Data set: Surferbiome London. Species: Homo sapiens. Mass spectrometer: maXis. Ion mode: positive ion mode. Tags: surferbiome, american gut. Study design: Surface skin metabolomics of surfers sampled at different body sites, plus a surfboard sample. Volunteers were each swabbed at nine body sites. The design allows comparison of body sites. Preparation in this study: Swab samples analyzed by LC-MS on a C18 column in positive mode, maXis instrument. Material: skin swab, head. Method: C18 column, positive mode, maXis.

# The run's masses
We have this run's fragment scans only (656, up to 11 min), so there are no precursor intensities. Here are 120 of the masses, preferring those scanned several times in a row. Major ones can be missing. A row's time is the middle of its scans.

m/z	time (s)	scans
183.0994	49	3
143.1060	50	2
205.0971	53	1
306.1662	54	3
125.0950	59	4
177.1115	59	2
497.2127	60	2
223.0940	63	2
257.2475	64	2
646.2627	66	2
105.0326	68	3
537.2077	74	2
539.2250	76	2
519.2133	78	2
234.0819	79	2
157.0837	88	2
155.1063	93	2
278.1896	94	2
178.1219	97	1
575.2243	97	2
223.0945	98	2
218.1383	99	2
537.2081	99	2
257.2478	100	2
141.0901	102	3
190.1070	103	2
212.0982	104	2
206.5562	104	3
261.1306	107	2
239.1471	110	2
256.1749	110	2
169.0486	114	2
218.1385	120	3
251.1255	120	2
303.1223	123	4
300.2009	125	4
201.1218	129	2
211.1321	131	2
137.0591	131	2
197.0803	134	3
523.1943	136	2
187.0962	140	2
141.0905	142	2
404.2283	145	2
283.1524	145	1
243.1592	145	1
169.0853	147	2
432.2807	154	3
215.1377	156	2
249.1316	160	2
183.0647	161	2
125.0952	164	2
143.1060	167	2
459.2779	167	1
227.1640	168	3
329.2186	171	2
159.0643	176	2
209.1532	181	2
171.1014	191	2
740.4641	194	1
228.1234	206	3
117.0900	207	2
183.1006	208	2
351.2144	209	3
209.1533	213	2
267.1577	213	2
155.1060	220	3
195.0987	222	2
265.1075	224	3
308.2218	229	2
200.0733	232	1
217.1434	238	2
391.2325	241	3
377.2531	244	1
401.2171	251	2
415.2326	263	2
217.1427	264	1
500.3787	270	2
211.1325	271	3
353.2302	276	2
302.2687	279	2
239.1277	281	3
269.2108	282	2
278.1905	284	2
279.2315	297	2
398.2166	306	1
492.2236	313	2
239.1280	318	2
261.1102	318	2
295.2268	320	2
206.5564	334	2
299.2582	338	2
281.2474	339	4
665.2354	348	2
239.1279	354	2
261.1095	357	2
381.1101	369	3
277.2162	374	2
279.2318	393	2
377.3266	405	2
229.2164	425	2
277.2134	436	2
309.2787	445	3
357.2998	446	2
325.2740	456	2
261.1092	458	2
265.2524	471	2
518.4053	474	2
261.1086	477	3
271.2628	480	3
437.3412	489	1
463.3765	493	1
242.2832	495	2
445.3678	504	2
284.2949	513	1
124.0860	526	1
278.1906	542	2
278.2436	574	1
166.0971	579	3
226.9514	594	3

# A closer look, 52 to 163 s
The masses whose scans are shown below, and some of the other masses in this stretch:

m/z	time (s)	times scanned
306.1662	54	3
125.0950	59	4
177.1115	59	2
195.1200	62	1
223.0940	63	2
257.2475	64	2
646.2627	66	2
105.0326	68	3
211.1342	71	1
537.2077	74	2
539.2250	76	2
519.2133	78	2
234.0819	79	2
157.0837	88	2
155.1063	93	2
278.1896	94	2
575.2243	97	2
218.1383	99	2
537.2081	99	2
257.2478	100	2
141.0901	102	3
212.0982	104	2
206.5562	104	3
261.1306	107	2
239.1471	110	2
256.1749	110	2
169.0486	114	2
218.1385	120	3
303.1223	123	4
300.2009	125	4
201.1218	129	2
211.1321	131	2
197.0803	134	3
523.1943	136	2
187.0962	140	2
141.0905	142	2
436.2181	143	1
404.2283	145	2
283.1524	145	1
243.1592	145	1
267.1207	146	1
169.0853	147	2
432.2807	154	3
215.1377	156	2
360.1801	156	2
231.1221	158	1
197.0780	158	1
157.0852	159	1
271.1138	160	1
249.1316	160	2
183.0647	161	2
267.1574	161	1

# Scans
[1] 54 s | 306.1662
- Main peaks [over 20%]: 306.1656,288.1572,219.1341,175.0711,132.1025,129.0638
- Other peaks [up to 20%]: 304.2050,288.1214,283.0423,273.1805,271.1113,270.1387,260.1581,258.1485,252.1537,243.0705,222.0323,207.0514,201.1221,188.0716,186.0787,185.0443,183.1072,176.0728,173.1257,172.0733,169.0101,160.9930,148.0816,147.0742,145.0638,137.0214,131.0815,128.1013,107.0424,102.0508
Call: Losses from the precursor: CH2O2 to 260.1581. Tentative composition C12H24N3O6+.

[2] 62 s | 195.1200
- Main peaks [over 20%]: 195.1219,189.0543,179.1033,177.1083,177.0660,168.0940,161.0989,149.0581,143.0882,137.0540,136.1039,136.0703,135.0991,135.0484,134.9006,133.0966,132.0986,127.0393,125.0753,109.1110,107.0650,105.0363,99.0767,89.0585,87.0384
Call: Losses from the precursor: H2O to 177.1083, C2H4O2 to 135.0991. By mass alone: 133.0966 C5H13N2O2+, 89.0585 C4H9O2+. Possible markers: 89.0585 (polyethylene glycol unit).

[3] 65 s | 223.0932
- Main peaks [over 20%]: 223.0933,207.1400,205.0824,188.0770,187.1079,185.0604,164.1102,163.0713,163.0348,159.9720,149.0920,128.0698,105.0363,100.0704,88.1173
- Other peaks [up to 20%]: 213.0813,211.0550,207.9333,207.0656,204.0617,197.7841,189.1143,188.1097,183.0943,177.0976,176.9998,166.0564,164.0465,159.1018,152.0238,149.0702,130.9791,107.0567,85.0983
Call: Losses from the precursor: H2O to 205.0824, C2H4O2 to 163.0713, C2H2O3 to 149.0920. By mass alone: 159.1018 C8H15O3+.

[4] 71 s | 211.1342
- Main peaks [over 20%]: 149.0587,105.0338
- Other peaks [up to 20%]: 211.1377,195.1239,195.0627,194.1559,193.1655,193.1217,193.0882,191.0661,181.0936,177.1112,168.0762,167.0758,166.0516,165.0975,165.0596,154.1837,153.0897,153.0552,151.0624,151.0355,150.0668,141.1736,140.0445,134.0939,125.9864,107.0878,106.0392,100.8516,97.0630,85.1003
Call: Tentative composition C12H19O3+. This spectrum alone may not be enough to confirm it.

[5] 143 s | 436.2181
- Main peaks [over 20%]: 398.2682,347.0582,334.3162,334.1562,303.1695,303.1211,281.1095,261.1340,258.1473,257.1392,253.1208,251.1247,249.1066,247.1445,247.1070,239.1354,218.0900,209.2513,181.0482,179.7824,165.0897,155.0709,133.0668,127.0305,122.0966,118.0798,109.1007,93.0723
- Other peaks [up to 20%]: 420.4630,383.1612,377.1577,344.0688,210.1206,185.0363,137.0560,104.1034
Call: By mass alone: 122.0966 C8H12N+, 109.1007 C8H13+.

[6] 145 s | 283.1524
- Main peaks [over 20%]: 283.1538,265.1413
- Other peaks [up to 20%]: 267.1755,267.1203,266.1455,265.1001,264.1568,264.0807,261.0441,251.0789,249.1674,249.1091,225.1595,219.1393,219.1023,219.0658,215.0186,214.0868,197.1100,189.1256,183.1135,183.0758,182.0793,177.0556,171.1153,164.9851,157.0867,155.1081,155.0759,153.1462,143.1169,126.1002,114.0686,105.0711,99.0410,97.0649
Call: Losses from the precursor: H2O to 265.1413. Tentative composition C15H23O5+. This scan alone may not settle the call.

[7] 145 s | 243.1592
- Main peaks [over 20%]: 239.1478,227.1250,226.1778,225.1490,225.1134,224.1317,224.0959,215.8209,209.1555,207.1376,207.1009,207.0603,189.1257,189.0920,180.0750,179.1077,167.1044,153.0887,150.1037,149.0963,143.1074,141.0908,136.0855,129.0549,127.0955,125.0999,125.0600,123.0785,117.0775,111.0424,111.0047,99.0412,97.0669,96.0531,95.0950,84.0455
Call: Losses from the precursor: 2 H2O to 207.1376, 3 H2O to 189.1257. Tentative composition C13H23O4+. Some main peaks are unassigned, so the spectrum may be mixed.

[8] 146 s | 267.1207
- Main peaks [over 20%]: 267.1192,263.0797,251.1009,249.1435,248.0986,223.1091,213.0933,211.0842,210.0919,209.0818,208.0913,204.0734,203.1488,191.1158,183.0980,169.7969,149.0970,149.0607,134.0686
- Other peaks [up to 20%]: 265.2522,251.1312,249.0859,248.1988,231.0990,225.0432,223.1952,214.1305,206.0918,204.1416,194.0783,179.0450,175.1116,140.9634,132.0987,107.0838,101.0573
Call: Losses from the precursor: 2 H2O to 231.0990. Tentative composition C12H20NaO5+. Another ion of the same compound would help confirm this. Some main peaks are unassigned, so the spectrum may be mixed.

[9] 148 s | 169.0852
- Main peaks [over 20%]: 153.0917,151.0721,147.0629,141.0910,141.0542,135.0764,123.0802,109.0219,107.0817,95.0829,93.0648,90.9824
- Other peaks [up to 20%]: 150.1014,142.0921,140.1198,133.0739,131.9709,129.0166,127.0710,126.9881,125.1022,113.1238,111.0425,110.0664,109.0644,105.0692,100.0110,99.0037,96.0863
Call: Losses from the precursor: C2H4 to 141.0542, C2H4O2 to 109.0644, CH2O2 + H2O to 105.0692. Tentative composition C9H13O3+.

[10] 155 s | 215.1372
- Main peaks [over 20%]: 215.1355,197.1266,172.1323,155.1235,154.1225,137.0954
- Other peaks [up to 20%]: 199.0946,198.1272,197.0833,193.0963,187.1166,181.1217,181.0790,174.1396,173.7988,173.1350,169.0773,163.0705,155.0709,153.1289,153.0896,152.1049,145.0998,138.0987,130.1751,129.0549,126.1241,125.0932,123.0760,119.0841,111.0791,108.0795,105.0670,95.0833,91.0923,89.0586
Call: Losses from the precursor: H2O to 197.1266. By mass alone: 154.1225 C9H16NO+, 108.0795 C7H10N+, 89.0586 C4H9O2+.

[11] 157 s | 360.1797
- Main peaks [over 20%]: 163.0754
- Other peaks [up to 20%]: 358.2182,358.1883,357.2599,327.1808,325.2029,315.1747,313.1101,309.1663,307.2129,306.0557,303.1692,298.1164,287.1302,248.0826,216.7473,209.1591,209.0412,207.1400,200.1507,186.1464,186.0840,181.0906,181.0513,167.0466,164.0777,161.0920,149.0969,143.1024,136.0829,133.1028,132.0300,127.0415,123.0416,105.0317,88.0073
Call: Tentative composition C20H26NO5+.

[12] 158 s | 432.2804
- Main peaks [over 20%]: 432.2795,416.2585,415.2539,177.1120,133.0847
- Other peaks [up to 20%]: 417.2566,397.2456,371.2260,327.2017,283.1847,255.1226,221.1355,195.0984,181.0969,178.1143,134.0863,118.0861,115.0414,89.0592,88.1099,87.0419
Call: Likely Nonaethylene glycol, OCCOCCOCCOCCOCCOCCOCCOCCOCCO (C18H38O10, [M+NH4]+). Likely class: Organooxygen compounds.
Possible structures for C18H38O10 [M+NH4]+ (probability): Nonaethylene glycol, OCCOCCOCCOCCOCCOCCOCCOCCOCCO (84%) | none of these (16%)

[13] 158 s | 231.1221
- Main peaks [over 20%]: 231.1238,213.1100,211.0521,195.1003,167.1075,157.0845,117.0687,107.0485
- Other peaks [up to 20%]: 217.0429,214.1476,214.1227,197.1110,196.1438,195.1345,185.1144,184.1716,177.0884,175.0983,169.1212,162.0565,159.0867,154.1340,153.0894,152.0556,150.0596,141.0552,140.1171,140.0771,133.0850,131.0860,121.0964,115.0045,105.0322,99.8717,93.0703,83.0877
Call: Losses from the precursor: H2O to 213.1100, 2 H2O to 195.1003, 3 H2O to 177.0884. By mass alone: 140.1171 C7H14N3+, 121.0964 C4H13N2O2+, 93.0703 C7H9+.

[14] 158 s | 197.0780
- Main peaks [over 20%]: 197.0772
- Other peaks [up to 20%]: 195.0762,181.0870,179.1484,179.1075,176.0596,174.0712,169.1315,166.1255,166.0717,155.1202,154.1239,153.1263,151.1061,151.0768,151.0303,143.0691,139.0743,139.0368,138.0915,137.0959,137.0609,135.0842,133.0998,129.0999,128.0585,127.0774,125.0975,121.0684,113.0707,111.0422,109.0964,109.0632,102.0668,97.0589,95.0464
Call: Tentative composition C8H14NaO4+. Another ion of the same compound would help confirm this.

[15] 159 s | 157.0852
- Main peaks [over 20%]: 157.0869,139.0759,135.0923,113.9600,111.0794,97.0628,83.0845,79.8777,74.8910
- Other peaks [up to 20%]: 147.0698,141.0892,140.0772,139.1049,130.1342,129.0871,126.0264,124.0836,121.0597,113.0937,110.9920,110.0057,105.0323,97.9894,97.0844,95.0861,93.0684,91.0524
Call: Losses from the precursor: CH2O2 to 111.0794, C2H4O2 to 97.0628, CH2O2 + H2O to 93.0684, C2H2O3 to 83.0845. By mass alone: 95.0861 C7H11+, 83.0845 C6H11+.

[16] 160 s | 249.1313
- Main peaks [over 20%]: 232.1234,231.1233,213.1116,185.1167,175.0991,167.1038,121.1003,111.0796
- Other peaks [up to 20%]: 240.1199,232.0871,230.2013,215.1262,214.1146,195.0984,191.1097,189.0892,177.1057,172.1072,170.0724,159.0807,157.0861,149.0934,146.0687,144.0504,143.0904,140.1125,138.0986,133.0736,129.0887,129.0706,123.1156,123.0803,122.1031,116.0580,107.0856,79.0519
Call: Losses from the precursor: 3 H2O to 195.0984. By mass alone: 123.1156 C9H15+, 123.0803 C8H11O+, 121.1003 C9H13+, 107.0856 C8H11+.

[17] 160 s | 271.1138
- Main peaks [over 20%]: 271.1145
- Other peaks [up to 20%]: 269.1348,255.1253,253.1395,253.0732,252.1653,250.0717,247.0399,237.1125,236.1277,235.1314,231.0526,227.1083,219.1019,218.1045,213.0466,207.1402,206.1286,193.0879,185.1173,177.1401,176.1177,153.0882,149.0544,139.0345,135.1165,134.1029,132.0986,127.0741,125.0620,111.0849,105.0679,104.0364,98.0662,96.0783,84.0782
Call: Tentative composition C11H20NaO6+. Another ion of the same compound would help confirm this.

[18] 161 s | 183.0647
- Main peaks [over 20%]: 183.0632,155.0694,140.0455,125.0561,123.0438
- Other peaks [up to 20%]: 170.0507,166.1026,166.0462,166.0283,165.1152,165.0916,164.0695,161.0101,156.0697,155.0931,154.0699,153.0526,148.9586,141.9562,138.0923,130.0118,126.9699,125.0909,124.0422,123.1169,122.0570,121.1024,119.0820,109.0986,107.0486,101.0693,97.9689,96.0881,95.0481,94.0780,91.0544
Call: Losses from the precursor: CO to 155.0694, C2H4O2 to 123.0438. Tentative composition C9H11O4+.

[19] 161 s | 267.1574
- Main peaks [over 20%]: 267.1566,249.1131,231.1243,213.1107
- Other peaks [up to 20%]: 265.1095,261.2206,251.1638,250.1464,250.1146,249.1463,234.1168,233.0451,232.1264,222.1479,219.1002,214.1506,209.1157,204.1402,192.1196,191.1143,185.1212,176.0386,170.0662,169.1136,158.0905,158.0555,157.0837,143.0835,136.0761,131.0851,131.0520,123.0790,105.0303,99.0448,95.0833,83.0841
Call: Losses from the precursor: H2O to 249.1463. The ion is C13H24NaO4+. This scan alone may not settle the call.

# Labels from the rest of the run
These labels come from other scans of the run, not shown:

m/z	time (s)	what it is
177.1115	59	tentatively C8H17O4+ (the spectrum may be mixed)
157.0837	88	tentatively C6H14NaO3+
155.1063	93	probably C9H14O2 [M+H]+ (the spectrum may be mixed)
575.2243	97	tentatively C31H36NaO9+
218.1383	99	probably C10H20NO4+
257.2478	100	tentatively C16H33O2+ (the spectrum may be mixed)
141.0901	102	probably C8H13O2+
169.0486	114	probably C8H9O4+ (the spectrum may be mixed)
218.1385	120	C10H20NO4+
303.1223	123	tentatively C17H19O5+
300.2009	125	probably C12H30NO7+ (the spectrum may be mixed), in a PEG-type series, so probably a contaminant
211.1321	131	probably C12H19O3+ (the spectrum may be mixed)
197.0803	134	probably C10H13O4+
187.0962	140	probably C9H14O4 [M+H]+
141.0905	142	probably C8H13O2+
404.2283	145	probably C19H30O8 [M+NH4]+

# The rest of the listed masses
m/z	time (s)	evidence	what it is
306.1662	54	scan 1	tentatively C12H24N3O6+
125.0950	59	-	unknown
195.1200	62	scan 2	unknown
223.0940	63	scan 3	unknown
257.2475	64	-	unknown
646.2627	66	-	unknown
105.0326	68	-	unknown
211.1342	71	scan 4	tentatively C12H19O3+
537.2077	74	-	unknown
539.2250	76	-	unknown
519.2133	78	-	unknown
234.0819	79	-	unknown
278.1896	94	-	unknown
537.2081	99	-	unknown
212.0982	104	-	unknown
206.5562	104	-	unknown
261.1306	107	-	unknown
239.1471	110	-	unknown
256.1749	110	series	likely a PEG-type polymer or detergent, one of a series with steps of C2H4O
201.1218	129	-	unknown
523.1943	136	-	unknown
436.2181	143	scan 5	unknown
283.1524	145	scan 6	tentatively C15H23O5+
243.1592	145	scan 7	tentatively C13H23O4+ (the spectrum may be mixed)
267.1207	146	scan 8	tentatively C12H20NaO5+ (the spectrum may be mixed)
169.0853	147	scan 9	tentatively C9H13O3+
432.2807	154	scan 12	likely Nonaethylene glycol, C18H38O10 [M+NH4]+, usually a lab contaminant
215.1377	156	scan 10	unknown
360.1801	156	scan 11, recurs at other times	tentatively C20H26NO5+ (perhaps background, or a peak's tail)
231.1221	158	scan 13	unknown
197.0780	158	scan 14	tentatively C8H14NaO4+
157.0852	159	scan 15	unknown
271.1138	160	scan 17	tentatively C11H20NaO6+
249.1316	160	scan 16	unknown
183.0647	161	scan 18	tentatively C9H11O4+
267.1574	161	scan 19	probably C13H24NaO4+